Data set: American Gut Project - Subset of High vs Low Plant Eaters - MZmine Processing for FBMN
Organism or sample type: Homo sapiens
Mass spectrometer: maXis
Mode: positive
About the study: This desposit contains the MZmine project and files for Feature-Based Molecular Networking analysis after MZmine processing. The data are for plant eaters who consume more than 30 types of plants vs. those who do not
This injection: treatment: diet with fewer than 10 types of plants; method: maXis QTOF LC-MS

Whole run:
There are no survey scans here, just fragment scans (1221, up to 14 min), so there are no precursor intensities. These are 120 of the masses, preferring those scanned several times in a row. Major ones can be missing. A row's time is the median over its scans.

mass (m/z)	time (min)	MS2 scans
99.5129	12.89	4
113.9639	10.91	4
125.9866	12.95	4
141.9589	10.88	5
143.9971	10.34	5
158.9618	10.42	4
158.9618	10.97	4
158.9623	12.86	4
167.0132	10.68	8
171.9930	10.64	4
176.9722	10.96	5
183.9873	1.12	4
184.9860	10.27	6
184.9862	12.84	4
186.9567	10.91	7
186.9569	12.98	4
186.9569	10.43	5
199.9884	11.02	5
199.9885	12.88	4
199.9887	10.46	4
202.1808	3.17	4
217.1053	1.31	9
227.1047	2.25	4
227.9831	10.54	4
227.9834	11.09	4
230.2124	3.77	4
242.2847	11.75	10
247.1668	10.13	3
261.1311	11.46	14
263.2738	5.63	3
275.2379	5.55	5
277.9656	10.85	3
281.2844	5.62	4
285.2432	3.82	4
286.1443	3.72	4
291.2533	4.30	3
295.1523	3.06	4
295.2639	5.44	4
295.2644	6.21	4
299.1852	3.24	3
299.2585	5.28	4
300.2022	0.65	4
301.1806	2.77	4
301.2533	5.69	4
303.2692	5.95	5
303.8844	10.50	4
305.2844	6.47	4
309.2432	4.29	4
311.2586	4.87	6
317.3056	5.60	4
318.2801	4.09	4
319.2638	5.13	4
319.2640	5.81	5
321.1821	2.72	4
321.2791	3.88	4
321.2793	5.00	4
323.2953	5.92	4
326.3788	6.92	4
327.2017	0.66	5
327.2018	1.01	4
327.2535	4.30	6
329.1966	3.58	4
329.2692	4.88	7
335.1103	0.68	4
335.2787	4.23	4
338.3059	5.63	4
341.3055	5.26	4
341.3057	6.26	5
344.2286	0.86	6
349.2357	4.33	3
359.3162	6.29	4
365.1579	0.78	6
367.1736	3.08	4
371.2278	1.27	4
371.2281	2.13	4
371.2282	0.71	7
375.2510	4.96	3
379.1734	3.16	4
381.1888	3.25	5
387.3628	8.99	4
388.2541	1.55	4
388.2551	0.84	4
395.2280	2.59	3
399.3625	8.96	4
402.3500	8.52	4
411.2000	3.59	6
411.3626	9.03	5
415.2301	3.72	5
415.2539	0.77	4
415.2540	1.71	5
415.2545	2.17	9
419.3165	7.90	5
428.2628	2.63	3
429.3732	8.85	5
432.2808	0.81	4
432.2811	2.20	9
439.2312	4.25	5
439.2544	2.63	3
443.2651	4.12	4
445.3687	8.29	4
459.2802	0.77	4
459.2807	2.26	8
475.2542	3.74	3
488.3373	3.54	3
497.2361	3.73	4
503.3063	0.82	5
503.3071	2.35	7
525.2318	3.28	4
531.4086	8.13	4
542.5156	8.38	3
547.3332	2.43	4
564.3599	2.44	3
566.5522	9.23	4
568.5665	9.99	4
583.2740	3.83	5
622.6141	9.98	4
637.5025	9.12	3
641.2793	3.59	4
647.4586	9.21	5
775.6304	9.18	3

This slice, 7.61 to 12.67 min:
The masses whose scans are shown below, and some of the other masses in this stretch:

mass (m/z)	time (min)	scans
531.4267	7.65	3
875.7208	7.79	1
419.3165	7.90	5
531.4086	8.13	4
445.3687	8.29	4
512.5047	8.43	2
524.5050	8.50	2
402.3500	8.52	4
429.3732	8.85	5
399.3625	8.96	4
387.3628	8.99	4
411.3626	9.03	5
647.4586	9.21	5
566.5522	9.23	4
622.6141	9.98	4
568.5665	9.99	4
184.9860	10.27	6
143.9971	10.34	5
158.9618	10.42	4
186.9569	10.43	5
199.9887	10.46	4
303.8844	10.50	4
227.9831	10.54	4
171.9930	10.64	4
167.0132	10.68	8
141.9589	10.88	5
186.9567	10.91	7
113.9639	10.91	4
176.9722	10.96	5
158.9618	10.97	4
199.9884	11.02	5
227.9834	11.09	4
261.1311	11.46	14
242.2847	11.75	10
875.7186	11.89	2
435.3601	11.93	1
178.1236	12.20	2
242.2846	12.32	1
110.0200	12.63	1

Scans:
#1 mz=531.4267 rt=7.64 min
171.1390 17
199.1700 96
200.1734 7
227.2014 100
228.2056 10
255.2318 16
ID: Ion formula probably C30H59O7+. Confidence 0.59.
Assigned peaks: 255.2318: C16H31O2+ | 227.2014: C14H27O2+ | 199.1700: C12H23O2+ | 171.1390: C10H19O2+
Possible structures for C30H58O7 [M+H]+ (probability): CCCCCCCCCCCC(=O)OCCOCCOCCOCCOC(=O)CCCCCCCCC 48% | not listed 52%

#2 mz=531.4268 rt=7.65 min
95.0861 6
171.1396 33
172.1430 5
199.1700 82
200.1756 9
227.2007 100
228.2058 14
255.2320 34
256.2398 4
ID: Ion formula probably C30H59O7+. Confidence 0.59.
Assigned peaks: 255.2320: C16H31O2+ | 227.2007: C14H27O2+ | 199.1700: C12H23O2+ | 95.0861: C7H11+
Possible structures for C30H58O7 [M+H]+ (probability): CCCCCCCCCCCC(=O)OCCOCCOCCOCCOC(=O)CCCCCCCCC 48% | not listed 52%

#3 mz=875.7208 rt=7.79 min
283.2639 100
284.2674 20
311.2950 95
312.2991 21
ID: Tentatively CCCCCCCCCCCCCCCCCC(=O)OCCOCCOCCOCCOCCOCCOCCOCCOC(=O)CCCCCCCCCCCCCCC or a related isomer (C50H98O11, [M+H]+). Confidence 0.51.
Assigned peaks: 311.2950: C20H39O2+ | 283.2639: C18H35O2+
Possible structures for C50H98O11 [M+H]+ (probability): CCCCCCCCCCCCCCCCCC(=O)OCCOCCOCCOCCOCCOCCOCCOCCOC(=O)CCCCCCCCCCCCCCC 40% | not listed 60%

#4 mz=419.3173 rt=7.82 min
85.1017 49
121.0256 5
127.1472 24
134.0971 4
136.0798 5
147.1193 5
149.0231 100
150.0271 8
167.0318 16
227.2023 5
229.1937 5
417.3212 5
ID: C26H43O4+; most likely C26H42O4 as [M+H]+. No structure assigned. Confidence 0.87. Likely class: Benzene and substituted derivatives. A better scan would help confirm this.
Assigned peaks: 149.0231: C8H5O3+ | 85.1017: C6H13+
Possible structures for C26H42O4 [M+H]+ (probability): Diisononyl phthalate, CC(C)CCCCCCOC(=O)c1ccccc1C(=O)OCCCCCCC(C)C 23% | bis(2,5-dimethylheptan-4-yl) benzene-1,2-dicarboxylate, CCC(C)C(CC(C)C)OC(=O)c1ccccc1C(=O)OC(CC(C)C)C(C)CC 7% | Dinonyl phthalate, CCCCCCCCCOC(=O)c1ccccc1C(=O)OCCCCCCCCC 4% | Octyl decyl phthalate, CCCCCCCCCCOC(=O)c1ccccc1C(=O)OCCCCCCCC 3% | not listed 63%

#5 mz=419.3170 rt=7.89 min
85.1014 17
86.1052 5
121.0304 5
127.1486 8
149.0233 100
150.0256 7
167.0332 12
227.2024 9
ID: C26H43O4+; most likely C26H42O4 as [M+H]+. No structure assigned. Confidence 0.74. Likely class: Benzene and substituted derivatives.
Assigned peaks: 149.0233: C8H5O3+ | 127.1486: C9H19+ | 85.1014: C6H13+
Possible structures for C26H42O4 [M+H]+ (probability): Diisononyl phthalate, CC(C)CCCCCCOC(=O)c1ccccc1C(=O)OCCCCCCC(C)C 26% | Octyl decyl phthalate, CCCCCCCCCCOC(=O)c1ccccc1C(=O)OCCCCCCCC 5% | Dinonyl phthalate, CCCCCCCCCOC(=O)c1ccccc1C(=O)OCCCCCCCCC 4% | bis(2-ethylheptyl) benzene-1,2-dicarboxylate, CCCCCC(CC)COC(=O)c1ccccc1C(=O)OCC(CC)CCCCC 3% | not listed 62%

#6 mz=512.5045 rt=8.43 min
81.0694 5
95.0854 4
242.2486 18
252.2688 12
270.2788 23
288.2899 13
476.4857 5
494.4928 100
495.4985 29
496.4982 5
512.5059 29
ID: C32H66NO3+; most likely C32H65NO3 as [M+H]+. No structure assigned. Confidence 1.00. Likely class: Sphingolipids.
Assigned peaks: 512.5059: C32H66NO3+ precursor | 494.4928: C32H64NO2+ | 288.2899: C17H38NO2+ | 270.2788: C17H36NO+ | 252.2688: C17H34N+ | 242.2486: C15H32NO+ | 95.0854: C7H11+ | 81.0694: C6H9+

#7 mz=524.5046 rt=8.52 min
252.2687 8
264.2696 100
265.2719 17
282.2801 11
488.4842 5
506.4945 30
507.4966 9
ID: Cer 18:1;O2/15:0, C33H65NO3, [M+H]+; ceramide by its class-specific fragments.
Assigned peaks: 506.4945: C33H64NO2+ | 488.4842: C33H62NO+ | 282.2801: C18H36NO+ | 264.2696: C18H34N+ | 252.2687: C17H34N+

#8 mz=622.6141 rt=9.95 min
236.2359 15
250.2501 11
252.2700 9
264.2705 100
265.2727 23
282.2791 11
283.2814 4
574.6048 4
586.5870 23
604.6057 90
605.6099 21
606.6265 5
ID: ceramide; Cer 18:1;O2/22:0; C40H79NO3; [M+H]+.
Assigned peaks: 604.6057: C40H78NO2+ | 282.2791: C18H36NO+ | 252.2700: C17H34N+

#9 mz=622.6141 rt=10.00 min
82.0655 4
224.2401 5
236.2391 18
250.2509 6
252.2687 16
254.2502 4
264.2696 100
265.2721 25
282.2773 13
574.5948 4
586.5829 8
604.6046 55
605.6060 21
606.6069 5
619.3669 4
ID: Tentatively the lipid Cer 40:1;O2 (C40H79NO3, [M+H]+). A better scan would help confirm this. Confidence 0.51.
Assigned peaks: 604.6046: C40H78NO2+ | 574.5948: C39H76NO+ | 264.2696: C18H34N+ | 252.2687: C17H34N+ | 82.0655: C5H8N+

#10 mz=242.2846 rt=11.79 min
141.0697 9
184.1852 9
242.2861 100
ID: The ion is C16H36N+. A better scan would help confirm this.

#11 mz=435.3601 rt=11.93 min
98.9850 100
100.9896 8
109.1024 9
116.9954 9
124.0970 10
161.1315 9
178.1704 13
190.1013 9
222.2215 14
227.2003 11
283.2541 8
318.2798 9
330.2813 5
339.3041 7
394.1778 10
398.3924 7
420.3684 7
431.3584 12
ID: Tentatively Tris(2-ethylhexyl)phosphate, CCCCC(CC)COP(=O)(OCC(CC)CCCC)OCC(CC)CCCC or a related isomer (C24H51O4P, [M+H]+). Confidence 0.60. Likely class: Organic phosphoric acids and derivatives.
Assigned peaks: 98.9850: H4O4P+
Possible structures for C24H51O4P [M+H]+ (probability): Tris(2-ethylhexyl)phosphate, CCCCC(CC)COP(=O)(OCC(CC)CCCC)OCC(CC)CCCC 39% | didodecyl hydrogen phosphate, CCCCCCCCCCCCOP(=O)(O)OCCCCCCCCCCCC 4% | trioctyl phosphate, CCCCCCCCOP(=O)(OCCCCCCCC)OCCCCCCCC 3% | not listed 54%

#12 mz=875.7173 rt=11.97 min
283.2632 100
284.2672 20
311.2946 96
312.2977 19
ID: Ion formula probably C50H99O11+. Confidence 0.80.
Assigned peaks: 311.2946: C20H39O2+ | 283.2632: C18H35O2+

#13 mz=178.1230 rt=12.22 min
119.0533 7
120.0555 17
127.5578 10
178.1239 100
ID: The ion is C11H16NO+. A better scan would help confirm this.

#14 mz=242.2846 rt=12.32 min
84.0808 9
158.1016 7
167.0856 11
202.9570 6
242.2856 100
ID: The ion is C16H36N+.

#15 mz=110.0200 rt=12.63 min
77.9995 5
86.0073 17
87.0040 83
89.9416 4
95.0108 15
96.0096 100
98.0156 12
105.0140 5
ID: Likely inorganic or metal-containing ion. A better scan would help confirm this. Confidence 0.90.

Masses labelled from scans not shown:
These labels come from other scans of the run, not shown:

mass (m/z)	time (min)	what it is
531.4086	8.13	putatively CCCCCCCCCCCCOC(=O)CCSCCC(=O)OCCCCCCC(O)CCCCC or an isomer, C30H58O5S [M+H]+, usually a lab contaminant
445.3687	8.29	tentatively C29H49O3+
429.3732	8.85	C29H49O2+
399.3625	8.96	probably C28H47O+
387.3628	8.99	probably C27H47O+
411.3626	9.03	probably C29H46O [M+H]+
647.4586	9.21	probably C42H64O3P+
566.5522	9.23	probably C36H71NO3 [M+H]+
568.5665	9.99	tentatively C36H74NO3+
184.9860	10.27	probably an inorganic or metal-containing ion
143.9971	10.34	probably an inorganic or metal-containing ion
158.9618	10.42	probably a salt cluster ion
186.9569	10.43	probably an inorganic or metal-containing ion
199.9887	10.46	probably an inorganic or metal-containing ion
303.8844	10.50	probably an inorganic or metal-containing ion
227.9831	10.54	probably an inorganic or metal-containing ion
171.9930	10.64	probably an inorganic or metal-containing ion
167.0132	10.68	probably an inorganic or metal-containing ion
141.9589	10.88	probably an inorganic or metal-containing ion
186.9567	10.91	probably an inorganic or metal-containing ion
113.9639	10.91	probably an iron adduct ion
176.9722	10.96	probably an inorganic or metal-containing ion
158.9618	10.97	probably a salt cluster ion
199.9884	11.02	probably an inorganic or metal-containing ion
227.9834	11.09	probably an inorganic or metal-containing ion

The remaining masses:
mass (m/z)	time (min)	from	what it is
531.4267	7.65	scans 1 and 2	tentatively C30H59O7+, in a PEG-type series, so probably a contaminant
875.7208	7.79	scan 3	tentatively CCCCCCCCCCCCCCCCCC(=O)OCCOCCOCCOCCOCCOCCOCCOCCOC(=O)CCCCCCCCCCCCCCC or an isomer, C50H98O11 [M+H]+, usually a lab contaminant
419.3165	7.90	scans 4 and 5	probably C26H42O4 [M+H]+
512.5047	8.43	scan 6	probably C32H65NO3 [M+H]+
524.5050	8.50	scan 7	Cer 18:1;O2/15:0, C33H65NO3 [M+H]+
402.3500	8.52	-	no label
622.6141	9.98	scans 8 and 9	Cer 18:1;O2/22:0, C40H79NO3 [M+H]+
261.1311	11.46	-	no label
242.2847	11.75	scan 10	probably C16H36N+
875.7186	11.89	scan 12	tentatively C50H99O11+
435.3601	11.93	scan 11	tentatively Tris(2-ethylhexyl)phosphate or an isomer, C24H51O4P [M+H]+, usually a lab contaminant
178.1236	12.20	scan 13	probably C11H16NO+
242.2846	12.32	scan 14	probably C16H36N+
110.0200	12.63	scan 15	probably an inorganic or metal-containing ion